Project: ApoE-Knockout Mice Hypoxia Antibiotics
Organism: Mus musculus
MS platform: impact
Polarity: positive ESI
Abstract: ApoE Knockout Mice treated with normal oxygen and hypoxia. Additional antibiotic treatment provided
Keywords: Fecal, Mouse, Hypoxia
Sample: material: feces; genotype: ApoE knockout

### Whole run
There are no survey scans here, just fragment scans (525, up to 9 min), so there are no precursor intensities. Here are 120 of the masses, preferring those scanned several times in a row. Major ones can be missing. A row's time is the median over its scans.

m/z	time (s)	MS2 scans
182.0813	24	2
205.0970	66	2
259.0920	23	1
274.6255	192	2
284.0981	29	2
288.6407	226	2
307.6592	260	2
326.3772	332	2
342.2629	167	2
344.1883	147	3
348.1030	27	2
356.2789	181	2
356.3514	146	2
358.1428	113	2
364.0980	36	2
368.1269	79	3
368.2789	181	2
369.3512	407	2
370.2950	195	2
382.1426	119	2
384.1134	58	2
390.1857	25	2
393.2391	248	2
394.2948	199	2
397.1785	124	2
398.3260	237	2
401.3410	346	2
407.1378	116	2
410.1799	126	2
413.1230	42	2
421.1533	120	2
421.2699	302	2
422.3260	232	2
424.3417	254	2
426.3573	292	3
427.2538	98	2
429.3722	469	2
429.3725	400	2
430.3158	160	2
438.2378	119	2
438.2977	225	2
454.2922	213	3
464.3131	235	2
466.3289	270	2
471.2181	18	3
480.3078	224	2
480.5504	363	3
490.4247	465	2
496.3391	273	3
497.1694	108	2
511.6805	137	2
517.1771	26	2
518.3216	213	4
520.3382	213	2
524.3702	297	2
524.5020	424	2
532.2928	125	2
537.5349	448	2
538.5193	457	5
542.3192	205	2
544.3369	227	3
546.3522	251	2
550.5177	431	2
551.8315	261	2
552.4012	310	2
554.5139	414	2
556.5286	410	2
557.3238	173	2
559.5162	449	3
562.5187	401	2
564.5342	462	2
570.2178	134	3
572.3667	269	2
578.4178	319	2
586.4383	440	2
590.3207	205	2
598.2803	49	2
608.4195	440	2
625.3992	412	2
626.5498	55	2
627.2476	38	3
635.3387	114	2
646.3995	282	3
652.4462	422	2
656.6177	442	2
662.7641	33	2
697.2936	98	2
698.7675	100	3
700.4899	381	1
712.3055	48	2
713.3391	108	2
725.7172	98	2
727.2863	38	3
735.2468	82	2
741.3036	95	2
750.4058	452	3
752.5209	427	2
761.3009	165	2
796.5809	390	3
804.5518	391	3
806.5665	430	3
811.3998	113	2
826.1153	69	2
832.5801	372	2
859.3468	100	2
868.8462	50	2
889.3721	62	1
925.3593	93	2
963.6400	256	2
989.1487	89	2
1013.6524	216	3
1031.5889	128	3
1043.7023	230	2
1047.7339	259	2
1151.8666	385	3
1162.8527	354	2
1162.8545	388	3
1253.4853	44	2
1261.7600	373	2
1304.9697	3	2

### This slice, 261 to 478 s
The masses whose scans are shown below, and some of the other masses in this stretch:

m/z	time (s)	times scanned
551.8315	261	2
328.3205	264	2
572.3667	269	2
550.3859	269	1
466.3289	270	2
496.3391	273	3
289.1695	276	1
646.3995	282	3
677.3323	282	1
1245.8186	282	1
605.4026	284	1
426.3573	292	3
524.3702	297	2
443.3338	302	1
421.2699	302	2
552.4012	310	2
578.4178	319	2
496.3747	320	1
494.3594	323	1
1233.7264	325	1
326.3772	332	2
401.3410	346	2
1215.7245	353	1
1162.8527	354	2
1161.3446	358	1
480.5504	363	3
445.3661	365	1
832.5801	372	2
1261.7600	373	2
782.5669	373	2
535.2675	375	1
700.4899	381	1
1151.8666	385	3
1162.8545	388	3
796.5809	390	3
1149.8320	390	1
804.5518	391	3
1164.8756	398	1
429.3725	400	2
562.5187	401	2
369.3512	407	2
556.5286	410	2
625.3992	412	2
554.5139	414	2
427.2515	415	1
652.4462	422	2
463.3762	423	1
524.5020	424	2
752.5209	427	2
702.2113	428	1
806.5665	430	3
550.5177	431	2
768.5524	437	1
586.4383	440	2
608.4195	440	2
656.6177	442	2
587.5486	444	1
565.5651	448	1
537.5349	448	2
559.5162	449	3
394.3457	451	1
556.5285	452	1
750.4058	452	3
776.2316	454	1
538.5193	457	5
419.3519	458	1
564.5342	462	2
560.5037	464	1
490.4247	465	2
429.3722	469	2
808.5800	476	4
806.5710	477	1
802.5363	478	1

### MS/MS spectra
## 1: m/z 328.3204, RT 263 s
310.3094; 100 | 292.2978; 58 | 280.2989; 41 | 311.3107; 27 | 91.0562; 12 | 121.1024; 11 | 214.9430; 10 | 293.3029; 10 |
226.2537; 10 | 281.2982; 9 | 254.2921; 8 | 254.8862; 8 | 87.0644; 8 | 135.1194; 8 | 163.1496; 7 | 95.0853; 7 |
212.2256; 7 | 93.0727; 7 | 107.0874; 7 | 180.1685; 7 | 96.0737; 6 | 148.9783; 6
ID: Composition C20H42NO2+; not identified further.
Peak formulas, by exact mass:
310.3094 C20H40NO+ (H2O lost)
280.2989 C19H38N+ (CH4O2 lost)
226.2537 C15H32N+
95.0853 C7H11+

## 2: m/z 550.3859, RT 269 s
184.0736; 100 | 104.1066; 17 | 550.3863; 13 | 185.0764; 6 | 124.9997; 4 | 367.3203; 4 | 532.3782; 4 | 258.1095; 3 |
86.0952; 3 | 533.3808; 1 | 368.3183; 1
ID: LPC 20:1, C28H56NO7P, [M+H]+; lysophosphatidylcholine by its class-specific fragments.
Peak formulas, by exact mass:
550.3863 C28H57NO7P+ (precursor)
184.0736 C5H15NO4P+
104.1066 C5H14NO+

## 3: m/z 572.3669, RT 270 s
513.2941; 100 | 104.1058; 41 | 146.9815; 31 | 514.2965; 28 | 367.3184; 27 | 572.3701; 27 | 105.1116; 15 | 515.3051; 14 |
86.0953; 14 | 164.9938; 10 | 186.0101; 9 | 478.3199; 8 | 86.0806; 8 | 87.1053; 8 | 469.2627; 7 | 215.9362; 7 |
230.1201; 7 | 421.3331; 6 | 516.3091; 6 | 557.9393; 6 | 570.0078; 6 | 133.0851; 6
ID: Comes out with scan 2, and together they fit one molecule, C28H56NO7P, as [M+H]+ there and [M+Na]+ here. Probably LPC 20:1, C28H56NO7P, as [M+Na]+. This scan alone may not settle the call.
Peak formulas, by exact mass:
572.3701 C28H56NNaO7P+ (precursor)
513.2941 C25H47NaO7P+ (C3H9N lost)
146.9815 C2H5NaO4P+
86.0953 C5H12N+

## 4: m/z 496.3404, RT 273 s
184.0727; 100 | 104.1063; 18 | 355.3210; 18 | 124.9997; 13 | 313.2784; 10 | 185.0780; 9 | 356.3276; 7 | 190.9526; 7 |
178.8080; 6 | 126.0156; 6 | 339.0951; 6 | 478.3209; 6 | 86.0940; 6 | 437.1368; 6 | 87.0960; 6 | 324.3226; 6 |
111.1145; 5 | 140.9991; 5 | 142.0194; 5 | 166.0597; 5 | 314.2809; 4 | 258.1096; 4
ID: Composition C24H51NO7P+; not identified further. This scan alone may not settle the call.
Peak formulas, by exact mass:
355.3210 C22H43O3+
258.1096 C8H21NO6P+
184.0727 C5H15NO4P+
124.9997 C2H6O4P+
104.1063 C5H14NO+

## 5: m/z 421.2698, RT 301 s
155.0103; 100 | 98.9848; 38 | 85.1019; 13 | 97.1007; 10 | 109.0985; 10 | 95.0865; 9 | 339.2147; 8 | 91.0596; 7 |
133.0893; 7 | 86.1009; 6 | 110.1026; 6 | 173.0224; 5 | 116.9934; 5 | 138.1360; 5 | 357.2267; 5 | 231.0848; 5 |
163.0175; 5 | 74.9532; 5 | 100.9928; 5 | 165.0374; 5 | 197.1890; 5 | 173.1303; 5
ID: Ion formula probably C21H42O6P+. This scan alone may not settle the call.
Structure candidates for C21H41O6P [M+H]+, most likely first:
CPA(18:0/0:0), CCCCCCCCCCCCCCCCCC(=O)OCC1COP(=O)(O)O1 (0.22)
CCCCCCCC=CCCCCCCCCC1OCC(COP(=O)(O)O)O1 (0.07)
CCCCCCCCC=CCCCCCCCC1OCC(COP(=O)(O)O)O1 (0.05)
something else (0.66)
Peak formulas, by exact mass:
197.1890 C13H25O+
155.0103 C3H8O5P+
98.9848 H4O4P+
97.1007 C7H13+
85.1019 C6H13+

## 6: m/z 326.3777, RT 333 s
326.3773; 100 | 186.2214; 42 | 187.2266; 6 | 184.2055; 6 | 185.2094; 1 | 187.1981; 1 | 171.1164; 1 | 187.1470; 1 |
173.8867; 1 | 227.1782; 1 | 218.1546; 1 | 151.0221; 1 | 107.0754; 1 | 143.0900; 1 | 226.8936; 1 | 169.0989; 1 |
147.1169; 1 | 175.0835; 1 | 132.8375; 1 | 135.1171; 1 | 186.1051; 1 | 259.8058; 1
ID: [M]+ of C22H48N; a weak lead is Didecyl-dimethylammonium, CCCCCCCCCC[N+](C)(C)CCCCCCCCCC or something close to it. This scan alone may not settle the call.
Peak formulas, by exact mass:
326.3773 C22H48N+ (precursor)
186.2214 C12H28N+
184.2055 C12H26N+

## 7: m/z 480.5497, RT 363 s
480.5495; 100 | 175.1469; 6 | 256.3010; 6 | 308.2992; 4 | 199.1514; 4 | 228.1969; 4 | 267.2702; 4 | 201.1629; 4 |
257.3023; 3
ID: Composition C33H70N+; not identified further. This scan alone may not settle the call.

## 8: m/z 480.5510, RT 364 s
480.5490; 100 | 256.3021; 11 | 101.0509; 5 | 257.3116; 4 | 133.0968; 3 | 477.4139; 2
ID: Ion formula probably C33H70N+. This scan alone may not settle the call.

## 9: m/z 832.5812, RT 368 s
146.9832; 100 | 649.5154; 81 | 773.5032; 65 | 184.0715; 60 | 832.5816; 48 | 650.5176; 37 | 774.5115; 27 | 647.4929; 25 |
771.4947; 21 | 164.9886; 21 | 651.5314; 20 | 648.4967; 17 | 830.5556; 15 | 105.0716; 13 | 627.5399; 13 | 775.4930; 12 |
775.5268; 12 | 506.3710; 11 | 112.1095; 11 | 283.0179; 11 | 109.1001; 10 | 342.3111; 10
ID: Probably PC O-38:5;O, C46H84NO8P, as [M+Na]+.
Peak formulas, by exact mass:
832.5816 C46H84NNaO8P+ (precursor)
506.3710 C28H54NNaO3P+
342.3111 C22H41NNa+
146.9832 C4H4O4P+
109.1001 C8H13+

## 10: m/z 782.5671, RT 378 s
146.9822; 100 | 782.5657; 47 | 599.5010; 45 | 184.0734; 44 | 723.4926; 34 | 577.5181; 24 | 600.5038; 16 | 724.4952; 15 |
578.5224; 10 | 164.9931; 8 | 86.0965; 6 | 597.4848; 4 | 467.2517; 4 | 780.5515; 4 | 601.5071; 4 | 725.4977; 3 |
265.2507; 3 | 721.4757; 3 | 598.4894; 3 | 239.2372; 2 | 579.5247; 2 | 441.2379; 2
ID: Ion formula probably C42H82NNaO8P+.
Peak formulas, by exact mass:
782.5657 C42H82NNaO8P+ (precursor)
723.4926 C39H73NaO8P+ (C3H9N lost)
164.9931 C2H7NaO5P+
146.9822 C2H5NaO4P+
86.0965 C5H12N+

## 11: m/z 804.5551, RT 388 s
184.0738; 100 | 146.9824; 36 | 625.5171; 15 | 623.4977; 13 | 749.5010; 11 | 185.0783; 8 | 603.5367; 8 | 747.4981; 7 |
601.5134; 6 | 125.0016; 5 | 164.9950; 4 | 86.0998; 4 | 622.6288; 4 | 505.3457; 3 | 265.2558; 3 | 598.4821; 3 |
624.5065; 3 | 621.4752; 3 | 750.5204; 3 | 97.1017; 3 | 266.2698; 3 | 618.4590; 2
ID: Probably PC 38:7, C46H78NO8P, as [M+H]+. This scan alone may not settle the call.
Peak formulas, by exact mass:
749.5010 C42H72NO8P+•
623.4977 C34H72O7P+
184.0738 C5H15NO4P+
164.9950 C4H6O5P+

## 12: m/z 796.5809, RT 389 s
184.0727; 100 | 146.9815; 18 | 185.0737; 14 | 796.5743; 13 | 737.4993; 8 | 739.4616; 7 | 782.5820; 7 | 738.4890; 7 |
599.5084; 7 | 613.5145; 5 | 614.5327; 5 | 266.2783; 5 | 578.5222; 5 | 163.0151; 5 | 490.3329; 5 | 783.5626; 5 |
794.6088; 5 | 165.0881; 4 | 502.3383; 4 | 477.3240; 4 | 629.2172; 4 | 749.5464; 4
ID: Ion C45H83NO8P+, likely [M+H]+ of C45H82NO8P; structure open.
Peak formulas, by exact mass:
749.5464 C44H78O7P+ (CH5NO lost)
184.0727 C5H15NO4P+
163.0151 C5H8O4P+

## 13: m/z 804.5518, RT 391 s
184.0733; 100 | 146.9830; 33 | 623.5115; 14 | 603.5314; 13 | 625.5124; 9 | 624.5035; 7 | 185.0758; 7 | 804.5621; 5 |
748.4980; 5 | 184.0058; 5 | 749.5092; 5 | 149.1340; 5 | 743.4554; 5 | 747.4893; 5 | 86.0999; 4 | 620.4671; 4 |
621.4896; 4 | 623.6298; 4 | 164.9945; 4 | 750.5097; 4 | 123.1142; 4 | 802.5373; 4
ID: Probably PC 38:7, C46H78NO8P, as [M+H]+. This scan alone may not settle the call.
Peak formulas, by exact mass:
804.5621 C46H79NO8P+ (precursor)
749.5092 C43H74O8P+ (C3H5N lost)
603.5314 C39H71O4+
184.0733 C5H15NO4P+
146.9830 C4H4O4P+

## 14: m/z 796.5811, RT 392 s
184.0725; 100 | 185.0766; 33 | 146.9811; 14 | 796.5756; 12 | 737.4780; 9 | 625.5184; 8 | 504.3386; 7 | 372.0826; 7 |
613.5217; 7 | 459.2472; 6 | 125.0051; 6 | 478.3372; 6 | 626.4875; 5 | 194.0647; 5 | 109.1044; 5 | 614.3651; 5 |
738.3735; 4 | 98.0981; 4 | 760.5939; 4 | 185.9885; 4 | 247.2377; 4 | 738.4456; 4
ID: Ion C45H83NO8P+, likely [M+H]+ of C45H82NO8P; structure open.
Peak formulas, by exact mass:
796.5756 C45H83NO8P+ (precursor)
184.0725 C5H15NO4P+

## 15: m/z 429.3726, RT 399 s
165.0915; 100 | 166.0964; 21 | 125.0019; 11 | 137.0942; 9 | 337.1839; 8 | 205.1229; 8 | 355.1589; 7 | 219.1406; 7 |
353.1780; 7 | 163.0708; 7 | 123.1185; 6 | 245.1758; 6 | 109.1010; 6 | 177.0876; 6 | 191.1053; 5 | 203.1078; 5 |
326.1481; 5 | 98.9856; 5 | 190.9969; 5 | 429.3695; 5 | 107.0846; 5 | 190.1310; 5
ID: Ion formula probably C29H49O2+.
Peak formulas, by exact mass:
429.3695 C29H49O2+ (precursor)
205.1229 C13H17O2+
165.0915 C10H13O2+
109.1010 C8H13+
107.0846 C8H11+

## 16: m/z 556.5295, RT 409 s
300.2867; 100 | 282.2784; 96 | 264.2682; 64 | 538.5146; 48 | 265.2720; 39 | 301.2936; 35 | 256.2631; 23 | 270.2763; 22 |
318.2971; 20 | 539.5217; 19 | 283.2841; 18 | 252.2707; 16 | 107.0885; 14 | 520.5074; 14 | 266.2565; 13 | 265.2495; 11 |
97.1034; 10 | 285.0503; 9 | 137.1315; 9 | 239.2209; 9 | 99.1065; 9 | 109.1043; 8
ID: Composition C34H70NO4+; not identified further. This scan alone may not settle the call.

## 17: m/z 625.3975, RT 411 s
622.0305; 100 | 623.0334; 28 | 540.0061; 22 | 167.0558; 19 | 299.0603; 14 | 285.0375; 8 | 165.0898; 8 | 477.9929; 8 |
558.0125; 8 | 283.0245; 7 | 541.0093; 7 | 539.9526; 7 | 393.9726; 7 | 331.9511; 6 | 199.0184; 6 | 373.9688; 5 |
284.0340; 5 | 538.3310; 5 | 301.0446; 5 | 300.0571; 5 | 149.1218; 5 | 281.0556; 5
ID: Ion formula probably C34H57O10+. This spectrum alone may not be enough to confirm it. Some main peaks are unassigned, so the spectrum may be mixed.

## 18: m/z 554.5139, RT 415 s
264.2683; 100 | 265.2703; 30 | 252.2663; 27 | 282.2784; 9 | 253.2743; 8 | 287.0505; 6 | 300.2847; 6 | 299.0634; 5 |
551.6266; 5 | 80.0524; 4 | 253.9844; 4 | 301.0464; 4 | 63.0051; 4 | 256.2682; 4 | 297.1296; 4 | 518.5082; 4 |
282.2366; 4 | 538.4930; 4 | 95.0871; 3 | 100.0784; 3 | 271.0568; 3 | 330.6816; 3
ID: Probably Cer 34:1;O3, C34H67NO4, as [M+H]+. This scan alone may not settle the call.
Peak formulas, by exact mass:
282.2784 C18H36NO+
264.2683 C18H34N+

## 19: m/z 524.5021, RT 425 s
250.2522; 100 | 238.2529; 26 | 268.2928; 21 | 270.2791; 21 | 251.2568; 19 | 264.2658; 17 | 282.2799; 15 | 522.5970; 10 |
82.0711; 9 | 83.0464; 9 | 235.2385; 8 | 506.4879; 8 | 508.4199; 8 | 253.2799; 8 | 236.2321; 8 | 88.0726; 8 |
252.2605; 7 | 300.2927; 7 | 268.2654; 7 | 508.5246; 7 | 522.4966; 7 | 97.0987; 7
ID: Ion C33H66NO3+, likely [M+H]+ of C33H65NO3; structure open.
Peak formulas, by exact mass:
282.2799 C18H36NO+
270.2791 C17H36NO+
250.2522 C17H32N+
238.2529 C16H32N+

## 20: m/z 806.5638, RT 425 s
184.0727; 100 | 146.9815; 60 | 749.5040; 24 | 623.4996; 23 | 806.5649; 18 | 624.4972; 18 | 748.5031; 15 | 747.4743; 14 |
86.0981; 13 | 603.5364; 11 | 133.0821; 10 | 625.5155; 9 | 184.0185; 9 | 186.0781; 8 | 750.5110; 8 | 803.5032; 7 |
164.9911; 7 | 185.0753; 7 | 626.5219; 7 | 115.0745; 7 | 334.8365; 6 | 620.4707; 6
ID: Ion C46H81NO8P+, likely [M+H]+ of C46H80NO8P; structure open. This scan alone may not settle the call.
Peak formulas, by exact mass:
806.5649 C46H81NO8P+ (precursor)
748.5031 C43H73O8P+•
184.0727 C5H15NO4P+
115.0745 C6H11O2+

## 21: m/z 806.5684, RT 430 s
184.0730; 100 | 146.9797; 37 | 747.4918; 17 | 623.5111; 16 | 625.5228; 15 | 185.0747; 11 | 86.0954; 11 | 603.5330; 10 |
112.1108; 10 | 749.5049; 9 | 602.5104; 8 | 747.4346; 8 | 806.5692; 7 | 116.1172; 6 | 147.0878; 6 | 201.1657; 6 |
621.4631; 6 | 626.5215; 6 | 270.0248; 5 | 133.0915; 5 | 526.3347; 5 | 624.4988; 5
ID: Ion C46H81NO8P+, likely [M+H]+ of C46H80NO8P; structure open.
Peak formulas, by exact mass:
806.5692 C46H81NO8P+ (precursor)
747.4918 C43H72O8P+ (C3H9N lost)
625.5228 C44H67NO+•
624.4988 C40H66NO4+
621.4631 C37H66O5P+
603.5330 C39H71O4+
184.0730 C5H15NO4P+
86.0954 C5H12N+

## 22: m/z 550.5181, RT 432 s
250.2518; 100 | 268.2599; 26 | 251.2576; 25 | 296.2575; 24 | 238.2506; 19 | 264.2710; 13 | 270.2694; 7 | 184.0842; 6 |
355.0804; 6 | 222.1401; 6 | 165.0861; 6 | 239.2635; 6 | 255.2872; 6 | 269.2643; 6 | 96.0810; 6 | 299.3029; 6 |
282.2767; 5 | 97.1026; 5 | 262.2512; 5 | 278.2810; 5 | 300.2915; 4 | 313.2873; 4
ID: Ion C35H68NO3+, likely [M+H]+ of C35H67NO3; structure open. Likely class: Sphingolipids.
Peak formulas, by exact mass:
296.2575 C18H34NO2+
262.2512 C18H32N+
250.2518 C17H32N+
96.0810 C6H10N+

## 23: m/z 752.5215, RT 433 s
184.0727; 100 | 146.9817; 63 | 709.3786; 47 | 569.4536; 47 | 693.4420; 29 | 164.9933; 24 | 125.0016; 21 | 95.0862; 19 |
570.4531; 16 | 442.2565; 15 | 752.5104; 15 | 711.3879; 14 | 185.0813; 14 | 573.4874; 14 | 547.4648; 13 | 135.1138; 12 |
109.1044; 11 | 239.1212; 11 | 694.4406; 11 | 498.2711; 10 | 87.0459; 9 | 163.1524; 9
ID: Probably PC 34:5, C42H74NO8P, as [M+H]+.
Peak formulas, by exact mass:
694.4406 C38H65NO8P+ (C4H10 lost)
573.4874 C37H65O4+
570.4531 C36H60NO4+
442.2565 C19H41NO8P+
185.0813 C9H13O4+
184.0727 C5H15NO4P+
95.0862 C7H11+

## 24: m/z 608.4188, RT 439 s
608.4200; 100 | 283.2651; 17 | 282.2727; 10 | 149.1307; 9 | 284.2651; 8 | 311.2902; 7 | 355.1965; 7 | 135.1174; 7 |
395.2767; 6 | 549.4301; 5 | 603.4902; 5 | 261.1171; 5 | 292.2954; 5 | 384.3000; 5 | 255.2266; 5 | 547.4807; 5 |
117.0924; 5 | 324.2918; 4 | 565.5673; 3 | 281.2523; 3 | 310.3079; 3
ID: Ion formula probably C36H60NNaO3P+. This ion alone may not settle the call.

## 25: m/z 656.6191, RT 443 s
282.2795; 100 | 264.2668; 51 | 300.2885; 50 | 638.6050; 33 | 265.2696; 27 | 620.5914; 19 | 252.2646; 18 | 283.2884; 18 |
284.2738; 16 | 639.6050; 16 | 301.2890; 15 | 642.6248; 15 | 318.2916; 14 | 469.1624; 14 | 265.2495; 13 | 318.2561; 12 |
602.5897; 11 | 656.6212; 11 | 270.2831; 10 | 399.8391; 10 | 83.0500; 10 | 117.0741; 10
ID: Probably Cer 40:0;O4, C40H81NO5, as [M+H]+. This scan alone may not settle the call.
Peak formulas, by exact mass:
656.6212 C40H82NO5+ (precursor)
638.6050 C40H80NO4+ (H2O lost)
318.2916 C22H38O+•
318.2561 C21H34O2+•
300.2885 C18H38NO2+
282.2795 C18H36NO+
264.2668 C18H34N+

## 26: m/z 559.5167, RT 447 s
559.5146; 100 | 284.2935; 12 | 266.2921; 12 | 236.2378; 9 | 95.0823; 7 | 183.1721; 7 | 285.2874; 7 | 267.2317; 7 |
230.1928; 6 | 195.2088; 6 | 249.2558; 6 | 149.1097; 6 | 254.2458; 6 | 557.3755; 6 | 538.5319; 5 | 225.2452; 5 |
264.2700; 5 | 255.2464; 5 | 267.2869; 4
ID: Ion formula probably C34H68N2NaO2+. This ion alone may not settle the call.

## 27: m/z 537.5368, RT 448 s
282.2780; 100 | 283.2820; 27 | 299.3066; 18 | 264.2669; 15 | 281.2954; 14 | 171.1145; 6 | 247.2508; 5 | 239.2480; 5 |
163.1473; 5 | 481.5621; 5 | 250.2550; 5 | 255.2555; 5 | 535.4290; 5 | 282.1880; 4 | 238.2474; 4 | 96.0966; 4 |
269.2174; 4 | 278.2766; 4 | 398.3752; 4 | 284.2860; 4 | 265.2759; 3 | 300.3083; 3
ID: [M+H]+ of C34H68N2O2; a weak lead is N-[2-(hexadecanoylamino)ethyl]hexadecanamide, CCCCCCCCCCCCCCCC(=O)NCCNC(=O)CCCCCCCCCCCCCCC or something close to it. This scan alone may not settle the call.
Peak formulas, by exact mass:
299.3066 C18H39N2O+
282.2780 C18H36NO+
281.2954 C18H37N2+
264.2669 C18H34N+
239.2480 C15H31N2+
163.1473 C12H19+

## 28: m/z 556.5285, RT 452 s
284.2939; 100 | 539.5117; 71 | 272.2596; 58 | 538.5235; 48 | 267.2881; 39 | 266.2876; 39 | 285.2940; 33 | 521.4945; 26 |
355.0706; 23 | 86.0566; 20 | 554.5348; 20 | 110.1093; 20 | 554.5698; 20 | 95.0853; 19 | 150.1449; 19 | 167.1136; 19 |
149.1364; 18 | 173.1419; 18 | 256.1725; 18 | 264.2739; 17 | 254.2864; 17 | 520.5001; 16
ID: Ion C34H70NO4+, likely [M+H]+ of C34H69NO4; structure open.

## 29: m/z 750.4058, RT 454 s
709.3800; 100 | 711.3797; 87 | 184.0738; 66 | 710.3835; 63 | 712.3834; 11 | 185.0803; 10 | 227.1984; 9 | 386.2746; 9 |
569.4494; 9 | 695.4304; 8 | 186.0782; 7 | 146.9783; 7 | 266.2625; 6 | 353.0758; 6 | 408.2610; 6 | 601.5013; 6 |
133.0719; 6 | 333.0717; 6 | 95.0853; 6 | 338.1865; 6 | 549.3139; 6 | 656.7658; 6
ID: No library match. Formula: undetermined. Small ions: 95.0853 C7H11+.

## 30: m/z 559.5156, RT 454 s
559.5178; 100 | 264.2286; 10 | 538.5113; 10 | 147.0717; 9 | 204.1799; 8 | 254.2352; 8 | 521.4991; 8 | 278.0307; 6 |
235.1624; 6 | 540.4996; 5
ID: Elutes with scan 27, and the two masses fit one molecule, C34H68N2O2, as [M+H]+ there and [M+Na]+ here. That would make the ion C34H68N2NaO2+.

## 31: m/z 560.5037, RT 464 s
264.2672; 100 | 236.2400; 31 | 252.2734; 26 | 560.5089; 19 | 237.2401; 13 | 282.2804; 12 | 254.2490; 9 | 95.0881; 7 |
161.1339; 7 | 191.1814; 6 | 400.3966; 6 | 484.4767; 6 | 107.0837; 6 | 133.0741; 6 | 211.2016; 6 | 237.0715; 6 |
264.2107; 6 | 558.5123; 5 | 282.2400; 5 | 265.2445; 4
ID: Lipid Cer 36:4;O2 (C36H65NO3, [M+H]+); chains and positions are not fixed.
Peak formulas, by exact mass:
560.5089 C36H66NO3+ (precursor)
264.2672 C18H34N+

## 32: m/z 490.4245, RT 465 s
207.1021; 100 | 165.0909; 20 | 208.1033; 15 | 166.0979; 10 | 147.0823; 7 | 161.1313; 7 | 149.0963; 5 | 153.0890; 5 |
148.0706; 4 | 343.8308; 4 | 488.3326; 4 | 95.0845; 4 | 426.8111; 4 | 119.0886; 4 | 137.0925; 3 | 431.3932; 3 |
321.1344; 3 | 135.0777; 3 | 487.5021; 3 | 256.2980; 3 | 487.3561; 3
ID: [M+NH4]+ of C31H52O3; a weak lead is alpha-TOCHOPHERYL ACETATE, CC(=O)Oc1c(C)c(C)c2c(c1C)CCC(C)(CCCC(C)CCCC(C)CCCC(C)C)O2 or something close to it. This scan alone may not settle the call.
Structure candidates for C31H52O3 [M+NH4]+, most likely first:
alpha-TOCHOPHERYL ACETATE, CC(=O)Oc1c(C)c(C)c2c(c1C)CCC(C)(CCCC(C)CCCC(C)CCCC(C)C)O2 (0.30)
something else (0.70)
Peak formulas, by exact mass:
207.1021 C12H15O3+
166.0979 C10H14O2+•
165.0909 C10H13O2+
161.1313 C12H17+
149.0963 C10H13O+

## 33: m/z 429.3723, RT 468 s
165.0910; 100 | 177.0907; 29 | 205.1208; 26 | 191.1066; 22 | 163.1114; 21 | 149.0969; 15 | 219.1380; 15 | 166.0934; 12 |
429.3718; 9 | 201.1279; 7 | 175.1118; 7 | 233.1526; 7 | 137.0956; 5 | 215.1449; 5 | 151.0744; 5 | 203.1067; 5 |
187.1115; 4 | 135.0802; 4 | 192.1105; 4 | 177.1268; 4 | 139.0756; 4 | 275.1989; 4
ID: Ion C29H49O2+, likely [M+H]+ of C29H48O2; structure open.
Peak formulas, by exact mass:
429.3718 C29H49O2+ (precursor)
275.1989 C18H27O2+
233.1526 C15H21O2+
219.1380 C14H19O2+
203.1067 C13H15O2+
201.1279 C14H17O+
191.1066 C12H15O2+
187.1115 C13H15O+
177.1268 C12H17O+
177.0907 C11H13O2+
175.1118 C12H15O+
165.0910 C10H13O2+
163.1114 C11H15O+
151.0744 C9H11O2+
139.0756 C8H11O2+
137.0956 C9H13O+
135.0802 C9H11O+

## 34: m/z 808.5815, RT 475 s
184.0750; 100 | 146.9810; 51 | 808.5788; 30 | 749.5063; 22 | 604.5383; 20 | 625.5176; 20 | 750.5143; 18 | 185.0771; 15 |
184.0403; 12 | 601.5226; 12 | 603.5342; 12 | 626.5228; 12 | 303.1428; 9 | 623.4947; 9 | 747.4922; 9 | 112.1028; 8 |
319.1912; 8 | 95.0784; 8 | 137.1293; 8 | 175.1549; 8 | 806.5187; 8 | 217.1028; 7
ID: Ion C46H83NO8P+, likely [M+H]+ of C46H82NO8P; structure open. Likely class: Glycerophospholipids. This scan alone may not settle the call.
Peak formulas, by exact mass:
808.5788 C46H83NO8P+ (precursor)
750.5143 C43H75O8P+•
626.5228 C41H70O4+•
603.5342 C39H71O4+
319.1912 C19H27O4+
184.0750 C12H10NO+

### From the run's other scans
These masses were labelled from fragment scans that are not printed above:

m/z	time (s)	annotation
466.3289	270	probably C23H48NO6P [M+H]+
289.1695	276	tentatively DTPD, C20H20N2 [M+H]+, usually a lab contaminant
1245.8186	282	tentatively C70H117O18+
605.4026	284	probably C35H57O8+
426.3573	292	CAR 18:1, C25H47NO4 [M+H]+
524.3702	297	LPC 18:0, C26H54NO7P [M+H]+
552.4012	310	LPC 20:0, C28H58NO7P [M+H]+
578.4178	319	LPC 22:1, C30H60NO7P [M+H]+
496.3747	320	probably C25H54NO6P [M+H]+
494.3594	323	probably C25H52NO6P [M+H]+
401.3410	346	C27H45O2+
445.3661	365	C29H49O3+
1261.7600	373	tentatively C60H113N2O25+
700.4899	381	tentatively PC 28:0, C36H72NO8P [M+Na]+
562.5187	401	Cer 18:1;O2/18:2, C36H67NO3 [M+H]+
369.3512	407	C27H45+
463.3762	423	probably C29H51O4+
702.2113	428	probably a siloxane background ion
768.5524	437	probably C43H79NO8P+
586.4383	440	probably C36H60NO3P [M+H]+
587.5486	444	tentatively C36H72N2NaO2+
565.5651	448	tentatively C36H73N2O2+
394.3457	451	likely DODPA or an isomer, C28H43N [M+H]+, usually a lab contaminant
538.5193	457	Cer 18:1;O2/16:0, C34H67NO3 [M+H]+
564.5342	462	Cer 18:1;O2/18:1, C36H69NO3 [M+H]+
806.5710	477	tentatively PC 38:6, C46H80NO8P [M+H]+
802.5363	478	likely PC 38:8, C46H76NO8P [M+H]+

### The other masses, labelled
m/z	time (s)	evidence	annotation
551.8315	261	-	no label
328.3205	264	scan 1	C20H42NO2+
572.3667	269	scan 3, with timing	probably [M+Na]+ of the molecule that gives 550.3859 (LPC 20:1)
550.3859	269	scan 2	LPC 20:1, C28H56NO7P [M+H]+
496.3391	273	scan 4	probably C24H51NO7P+
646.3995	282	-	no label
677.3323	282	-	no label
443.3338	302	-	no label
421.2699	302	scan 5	tentatively C21H42O6P+
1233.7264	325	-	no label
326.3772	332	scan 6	tentatively Didecyl-dimethylammonium or an isomer, C22H48N [M]+, usually a lab contaminant
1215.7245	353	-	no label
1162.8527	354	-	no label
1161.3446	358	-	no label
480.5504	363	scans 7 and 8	probably C33H70N+
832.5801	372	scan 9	likely PC O-38:5;O, C46H84NO8P [M+Na]+
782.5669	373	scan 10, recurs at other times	tentatively C42H82NNaO8P+ (perhaps background, or a peak's tail)
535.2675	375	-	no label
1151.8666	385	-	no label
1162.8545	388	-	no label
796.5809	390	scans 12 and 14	probably C45H82NO8P [M+H]+
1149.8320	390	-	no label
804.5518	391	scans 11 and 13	likely PC 38:7, C46H78NO8P [M+H]+
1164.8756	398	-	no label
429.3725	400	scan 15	tentatively C29H49O2+
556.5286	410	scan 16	probably C34H70NO4+
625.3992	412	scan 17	tentatively C34H57O10+ (the spectrum may be mixed)
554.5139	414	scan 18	likely Cer 34:1;O3, C34H67NO4 [M+H]+
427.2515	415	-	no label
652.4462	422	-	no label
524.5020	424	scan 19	probably C33H65NO3 [M+H]+
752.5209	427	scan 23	likely PC 34:5, C42H74NO8P [M+H]+
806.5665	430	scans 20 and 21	probably C46H80NO8P [M+H]+
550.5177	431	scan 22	probably C35H67NO3 [M+H]+
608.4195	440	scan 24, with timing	probably [M+Na]+ of the molecule that gives 586.4383 (C36H60NO3P)
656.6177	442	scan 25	likely Cer 40:0;O4, C40H81NO5 [M+H]+
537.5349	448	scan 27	tentatively N-[2-(hexadecanoylamino)ethyl]hexadecanamide or an isomer, C34H68N2O2 [M+H]+, usually a lab contaminant
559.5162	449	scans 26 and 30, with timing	probably [M+Na]+ of the molecule that gives 537.5349 (tentatively N-[2-(hexadecanoylamino)ethyl]hexadecanamide or an isomer), usually a lab contaminant
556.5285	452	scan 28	probably C34H69NO4 [M+H]+
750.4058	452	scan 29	no label
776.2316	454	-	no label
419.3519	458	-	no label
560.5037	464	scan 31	Cer 36:4;O2, C36H65NO3 [M+H]+
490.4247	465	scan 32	tentatively alpha-TOCHOPHERYL ACETATE or an isomer, C31H52O3 [M+NH4]+
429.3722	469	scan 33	probably C29H48O2 [M+H]+
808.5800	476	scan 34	probably C46H82NO8P [M+H]+

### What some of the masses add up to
- At 269 s, 2 masses probably come from one molecule, LPC 20:1 (C28H56NO7P): 550.3859 [M+H]+ and 572.3667 [M+Na]+.
- At 440 s, 2 masses probably come from one molecule, C36H60NO3P: 586.4383 [M+H]+ and 608.4195 [M+Na]+.
- At 448 s, 2 masses probably come from one molecule, tentatively N-[2-(hexadecanoylamino)ethyl]hexadecanamide or an isomer (C34H68N2O2), usually a lab contaminant: 537.5349 [M+H]+ and 559.5162 [M+Na]+.